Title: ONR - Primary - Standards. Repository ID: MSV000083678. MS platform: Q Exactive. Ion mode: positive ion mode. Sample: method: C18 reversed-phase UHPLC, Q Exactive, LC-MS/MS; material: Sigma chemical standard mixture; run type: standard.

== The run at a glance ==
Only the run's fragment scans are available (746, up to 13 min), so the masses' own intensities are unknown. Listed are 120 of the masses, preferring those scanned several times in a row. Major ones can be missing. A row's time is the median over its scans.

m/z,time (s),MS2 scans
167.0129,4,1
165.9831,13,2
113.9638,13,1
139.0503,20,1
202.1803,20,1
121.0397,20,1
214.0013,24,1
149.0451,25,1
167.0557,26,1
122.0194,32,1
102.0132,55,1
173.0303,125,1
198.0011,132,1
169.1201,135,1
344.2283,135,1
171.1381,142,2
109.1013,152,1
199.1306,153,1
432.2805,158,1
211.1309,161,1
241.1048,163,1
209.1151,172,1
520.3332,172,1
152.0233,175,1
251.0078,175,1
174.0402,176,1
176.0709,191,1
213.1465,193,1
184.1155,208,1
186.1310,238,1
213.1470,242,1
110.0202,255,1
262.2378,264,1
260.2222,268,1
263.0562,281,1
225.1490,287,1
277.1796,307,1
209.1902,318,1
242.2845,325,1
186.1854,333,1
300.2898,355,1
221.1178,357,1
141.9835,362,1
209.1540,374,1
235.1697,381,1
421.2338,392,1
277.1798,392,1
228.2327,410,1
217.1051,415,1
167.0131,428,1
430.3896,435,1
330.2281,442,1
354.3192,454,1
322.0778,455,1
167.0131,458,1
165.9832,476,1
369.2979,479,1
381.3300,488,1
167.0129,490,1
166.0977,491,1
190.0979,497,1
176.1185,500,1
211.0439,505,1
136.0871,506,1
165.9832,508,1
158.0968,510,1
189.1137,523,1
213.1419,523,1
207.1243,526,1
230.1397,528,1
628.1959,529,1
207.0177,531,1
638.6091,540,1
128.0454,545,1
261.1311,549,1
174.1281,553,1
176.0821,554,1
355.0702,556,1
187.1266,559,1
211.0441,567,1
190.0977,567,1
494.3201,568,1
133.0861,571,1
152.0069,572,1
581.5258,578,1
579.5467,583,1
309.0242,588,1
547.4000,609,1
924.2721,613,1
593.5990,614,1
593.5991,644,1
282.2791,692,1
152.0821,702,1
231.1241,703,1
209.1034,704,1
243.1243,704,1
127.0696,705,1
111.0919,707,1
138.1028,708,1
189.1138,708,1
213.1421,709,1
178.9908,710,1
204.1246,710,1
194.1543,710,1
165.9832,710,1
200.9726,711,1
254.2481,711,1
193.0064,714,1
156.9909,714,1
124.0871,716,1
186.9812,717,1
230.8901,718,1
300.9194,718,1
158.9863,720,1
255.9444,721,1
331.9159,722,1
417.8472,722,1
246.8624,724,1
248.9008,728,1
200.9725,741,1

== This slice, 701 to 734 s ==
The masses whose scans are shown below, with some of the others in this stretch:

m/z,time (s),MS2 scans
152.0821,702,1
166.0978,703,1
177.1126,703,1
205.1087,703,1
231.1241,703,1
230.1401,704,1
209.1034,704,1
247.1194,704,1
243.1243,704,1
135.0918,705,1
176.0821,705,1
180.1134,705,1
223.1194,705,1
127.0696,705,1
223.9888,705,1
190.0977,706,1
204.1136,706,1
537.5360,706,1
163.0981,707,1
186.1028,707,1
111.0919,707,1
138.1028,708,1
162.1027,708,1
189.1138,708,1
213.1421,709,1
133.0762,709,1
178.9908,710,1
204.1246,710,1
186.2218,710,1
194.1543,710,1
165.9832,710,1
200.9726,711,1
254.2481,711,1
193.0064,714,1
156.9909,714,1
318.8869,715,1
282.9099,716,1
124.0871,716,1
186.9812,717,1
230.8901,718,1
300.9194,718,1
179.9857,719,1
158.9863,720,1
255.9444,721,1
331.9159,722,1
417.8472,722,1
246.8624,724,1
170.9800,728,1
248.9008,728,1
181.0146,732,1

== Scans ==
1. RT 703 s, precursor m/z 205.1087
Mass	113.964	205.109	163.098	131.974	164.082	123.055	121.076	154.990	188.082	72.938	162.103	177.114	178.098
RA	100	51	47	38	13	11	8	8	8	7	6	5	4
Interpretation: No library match. Formula: undetermined. Mass differences fit C2H2O to 163.098.

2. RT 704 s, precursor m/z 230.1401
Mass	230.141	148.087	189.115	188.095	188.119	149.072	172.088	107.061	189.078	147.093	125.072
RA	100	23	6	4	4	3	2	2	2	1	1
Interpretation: Likely formula C12H15N5 ([M+H]+, ion C12H16N5+). (p = 0.92). Class: Diazines. A better scan would help confirm this.
Annotated peaks:
  107.061: C6H7N2+
  147.093: C9H11N2+ (loss of C3H5N3)
  148.087: C8H10N3+ (loss of C4H6N2)
  172.088: C10H10N3+ (loss of C2H6N2)
  188.119: C11H14N3+ (loss of CH2N2)
  189.115: C10H13N4+ (loss of C2H3N)
  230.141: precursor
Chance of each structure for C12H15N5 [M+H]+:
  Cc1cc(Nc2cc(C)nc(C)n2)nc(C)n1: 17%
  Cc1cc(Nc2nc(C)cc(C)n2)nc(C)n1 (in silico): 5%
  Cc1cc(C)nc(Nc2nc(C)cc(C)n2)n1: 4%
  Cc1cc(C)nc(Cc2nc(C)nc(C)n2)n1: 3%
  something else: 71%

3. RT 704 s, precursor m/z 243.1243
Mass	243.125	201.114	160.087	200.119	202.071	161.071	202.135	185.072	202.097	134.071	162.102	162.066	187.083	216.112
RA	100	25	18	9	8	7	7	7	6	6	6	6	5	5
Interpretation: Likely formula C13H14N4O ([M+H]+, ion C13H15N4O+). (p = 0.80).
Annotated peaks:
  134.071: C7H8N3+
  160.087: C9H10N3+ (loss of C4H5NO)
  161.071: C9H9N2O+ (loss of C4H6N2)
  162.066: C8H8N3O+ (loss of C5H7N)
  162.102: C9H12N3+ (loss of C4H3NO)
  185.072: C11H9N2O+ (loss of C2H6N2)
  200.119: C12H14N3+ (loss of HNCO)
  201.114: C11H13N4+ (loss of C2H2O)
  202.097: C11H12N3O+ (loss of C2H3N)
  243.125: precursor

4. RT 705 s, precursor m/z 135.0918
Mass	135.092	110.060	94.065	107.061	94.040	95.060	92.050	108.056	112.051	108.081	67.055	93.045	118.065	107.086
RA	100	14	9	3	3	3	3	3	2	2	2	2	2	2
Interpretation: The ion is C8H11N2+. (p = 0.99).
Annotated peaks:
  67.055: C5H7+ (loss of C3H4N2)
  92.050: C6H6N+ (loss of C2H5N)
  93.045: C5H5N2+ (loss of C3H6)
  94.065: C6H8N+ (loss of C2H3N)
  95.060: C5H7N2+ (loss of C3H4)
  107.061: C6H7N2+ (loss of C2H4)
  108.081: C7H10N+ (loss of HCN)
  118.065: C8H8N+ (loss of NH3)
  135.092: precursor

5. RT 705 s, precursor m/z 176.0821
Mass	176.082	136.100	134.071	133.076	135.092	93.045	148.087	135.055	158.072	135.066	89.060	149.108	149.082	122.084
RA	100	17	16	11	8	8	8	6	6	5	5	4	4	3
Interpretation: The ion is C9H10N3O+. (p = 0.99).
Annotated peaks:
  93.045: C5H5N2+ (loss of C4H5NO)
  122.084: C7H10N2+•
  133.076: C8H9N2+ (loss of HNCO)
  134.071: C7H8N3+ (loss of C2H2O)
  135.055: C7H7N2O+ (loss of C2H3N)
  148.087: C8H10N3+ (loss of CO)
  158.072: C9H8N3+ (loss of H2O)
  176.082: precursor

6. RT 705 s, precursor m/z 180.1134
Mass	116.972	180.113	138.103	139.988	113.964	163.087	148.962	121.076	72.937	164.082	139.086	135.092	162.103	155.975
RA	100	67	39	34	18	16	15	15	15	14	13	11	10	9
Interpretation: Best ion formula, uncertain: C9H14N3O+. This ion alone may not settle the call.

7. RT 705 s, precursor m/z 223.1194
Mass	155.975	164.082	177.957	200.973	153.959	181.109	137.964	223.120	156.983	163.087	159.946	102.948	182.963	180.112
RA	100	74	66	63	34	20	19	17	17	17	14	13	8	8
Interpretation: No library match. Formula: undetermined. Mass differences fit C2H2O to 181.109.

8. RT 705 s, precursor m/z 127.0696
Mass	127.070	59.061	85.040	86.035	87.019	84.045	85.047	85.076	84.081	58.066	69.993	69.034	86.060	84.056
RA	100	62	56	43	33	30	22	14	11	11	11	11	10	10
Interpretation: Tentatively 2-amino-4-hydroxy-6-methylpyrimidine, Cc1cc(O)nc(N)n1 (C5H7N3O, [M+H]+). The selected precursor is its M+1 isotope peak. (p = 0.59)

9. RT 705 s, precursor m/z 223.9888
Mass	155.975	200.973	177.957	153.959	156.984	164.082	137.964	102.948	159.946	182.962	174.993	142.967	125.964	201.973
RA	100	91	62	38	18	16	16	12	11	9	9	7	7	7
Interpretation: Reads as inorganic or metal-containing ion. (p = 0.80)

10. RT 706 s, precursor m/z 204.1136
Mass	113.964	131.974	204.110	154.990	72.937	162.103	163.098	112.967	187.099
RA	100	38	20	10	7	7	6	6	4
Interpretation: Best ion formula, uncertain: C11H14N3O+. This spectrum alone may not be enough to confirm it. Much of the strong signal is not assigned to this ion.

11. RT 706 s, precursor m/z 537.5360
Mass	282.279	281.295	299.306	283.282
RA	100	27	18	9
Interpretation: Tentatively N-[2-(hexadecanoylamino)ethyl]hexadecanamide, CCCCCCCCCCCCCCCC(=O)NCCNC(=O)CCCCCCCCCCCCCCC or a related isomer (C34H68N2O2, [M+H]+). (p = 0.68). Class: Fatty Acyls.
Annotated peaks:
  281.295: C18H37N2+
  282.279: C18H36NO+
  299.306: C18H39N2O+

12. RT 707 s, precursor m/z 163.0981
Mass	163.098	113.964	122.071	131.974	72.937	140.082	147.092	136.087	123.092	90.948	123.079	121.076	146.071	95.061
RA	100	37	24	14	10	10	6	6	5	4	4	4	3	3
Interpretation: Best ion formula, uncertain: C8H11N4+.

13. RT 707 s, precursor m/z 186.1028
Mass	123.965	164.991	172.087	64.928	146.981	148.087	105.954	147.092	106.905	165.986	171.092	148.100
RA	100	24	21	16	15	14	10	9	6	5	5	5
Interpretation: Best ion formula, uncertain: C11H12N3+. This ion alone may not settle the call. Much of the strong signal is not assigned to this ion.

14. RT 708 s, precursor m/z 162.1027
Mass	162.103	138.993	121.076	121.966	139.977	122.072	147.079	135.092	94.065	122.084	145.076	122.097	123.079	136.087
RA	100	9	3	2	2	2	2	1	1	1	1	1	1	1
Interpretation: The ion is C9H12N3+. A better scan would help confirm this. (p = 0.98).
Annotated peaks:
  94.065: C6H8N+ (loss of C3H4N2)
  121.076: C7H9N2+ (loss of C2H3N)
  122.072: C6H8N3+ (loss of C3H4)
  122.084: C7H10N2+•
  122.097: C8H12N+ (loss of CN2)
  123.079: C6H9N3+•
  135.092: C8H11N2+ (loss of HCN)
  136.087: C7H10N3+ (loss of C2H2)
  145.076: C9H9N2+ (loss of NH3)
  147.079: C8H9N3+•
  162.103: precursor

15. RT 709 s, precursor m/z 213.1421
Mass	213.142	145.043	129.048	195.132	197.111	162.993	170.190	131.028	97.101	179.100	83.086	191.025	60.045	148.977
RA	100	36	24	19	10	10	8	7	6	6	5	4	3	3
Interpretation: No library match. Formula: undetermined. Mass differences fit H2O to 195.132.

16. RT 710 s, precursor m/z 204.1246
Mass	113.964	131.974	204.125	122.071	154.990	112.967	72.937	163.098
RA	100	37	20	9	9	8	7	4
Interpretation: The ion is C10H14N5+. This ion alone may not settle the call. Much of the strong signal is not assigned to this ion.

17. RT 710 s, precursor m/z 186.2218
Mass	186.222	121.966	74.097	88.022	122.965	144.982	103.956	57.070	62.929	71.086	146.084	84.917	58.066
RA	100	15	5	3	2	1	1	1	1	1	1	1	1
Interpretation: Best ion formula, uncertain: C12H28N+.

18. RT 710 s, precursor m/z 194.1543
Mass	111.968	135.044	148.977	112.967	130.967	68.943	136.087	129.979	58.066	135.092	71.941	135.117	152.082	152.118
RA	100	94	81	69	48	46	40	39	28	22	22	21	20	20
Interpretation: Best ion formula, uncertain: C12H20NO+. A better scan would help confirm this. Much of the strong signal is not assigned to this ion.

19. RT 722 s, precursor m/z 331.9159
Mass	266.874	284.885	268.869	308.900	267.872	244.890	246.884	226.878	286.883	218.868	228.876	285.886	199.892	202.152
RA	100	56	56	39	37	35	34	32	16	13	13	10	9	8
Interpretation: Reads as inorganic or metal-containing ion. (p = 0.80)

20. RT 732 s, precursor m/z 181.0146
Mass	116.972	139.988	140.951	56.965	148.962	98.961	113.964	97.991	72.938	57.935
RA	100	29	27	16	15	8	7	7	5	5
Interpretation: Reads as inorganic or metal-containing ion. (p = 0.80)

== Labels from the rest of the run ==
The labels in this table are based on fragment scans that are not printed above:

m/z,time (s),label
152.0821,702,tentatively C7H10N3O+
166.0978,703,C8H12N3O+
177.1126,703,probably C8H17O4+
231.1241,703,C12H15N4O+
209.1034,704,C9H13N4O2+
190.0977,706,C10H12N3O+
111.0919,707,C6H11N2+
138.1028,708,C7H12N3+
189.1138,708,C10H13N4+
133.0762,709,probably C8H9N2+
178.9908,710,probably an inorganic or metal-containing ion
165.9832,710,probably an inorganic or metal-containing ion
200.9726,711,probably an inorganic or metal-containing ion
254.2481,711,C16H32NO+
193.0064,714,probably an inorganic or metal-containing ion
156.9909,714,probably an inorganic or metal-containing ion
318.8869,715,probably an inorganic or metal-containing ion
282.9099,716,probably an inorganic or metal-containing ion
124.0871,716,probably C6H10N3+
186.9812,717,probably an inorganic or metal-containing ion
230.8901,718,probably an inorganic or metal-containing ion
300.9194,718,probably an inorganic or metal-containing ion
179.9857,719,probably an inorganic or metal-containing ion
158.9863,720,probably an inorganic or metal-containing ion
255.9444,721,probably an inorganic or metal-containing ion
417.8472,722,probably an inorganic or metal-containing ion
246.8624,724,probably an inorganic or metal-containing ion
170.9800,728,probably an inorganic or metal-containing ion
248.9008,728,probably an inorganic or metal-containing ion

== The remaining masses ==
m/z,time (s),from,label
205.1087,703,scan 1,not assigned
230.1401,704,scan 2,probably C12H15N5 [M+H]+
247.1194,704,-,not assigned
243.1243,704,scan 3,probably C13H14N4O [M+H]+
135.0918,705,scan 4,C8H11N2+
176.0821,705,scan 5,C9H10N3O+
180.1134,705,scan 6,tentatively C9H14N3O+
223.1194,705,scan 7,not assigned
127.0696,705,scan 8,perhaps an isotope peak of C5H8N3O+
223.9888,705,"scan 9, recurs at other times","probably an inorganic or metal-containing ion (perhaps background, or a peak's tail)"
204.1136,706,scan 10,tentatively C11H14N3O+ (the spectrum may be mixed)
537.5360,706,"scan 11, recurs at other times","tentatively N-[2-(hexadecanoylamino)ethyl]hexadecanamide or an isomer, C34H68N2O2 [M+H]+, usually a lab contaminant (perhaps background, or a peak's tail)"
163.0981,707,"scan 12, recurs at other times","tentatively C8H11N4+ (perhaps background, or a peak's tail)"
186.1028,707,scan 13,tentatively C11H12N3+ (the spectrum may be mixed)
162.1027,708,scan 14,probably C9H12N3+
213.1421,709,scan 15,not assigned
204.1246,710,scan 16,probably C10H14N5+ (the spectrum may be mixed)
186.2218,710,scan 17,tentatively C12H28N+
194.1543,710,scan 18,tentatively C12H20NO+ (the spectrum may be mixed)
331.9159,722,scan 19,probably an inorganic or metal-containing ion
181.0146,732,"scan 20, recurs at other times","probably an inorganic or metal-containing ion (perhaps background, or a peak's tail)"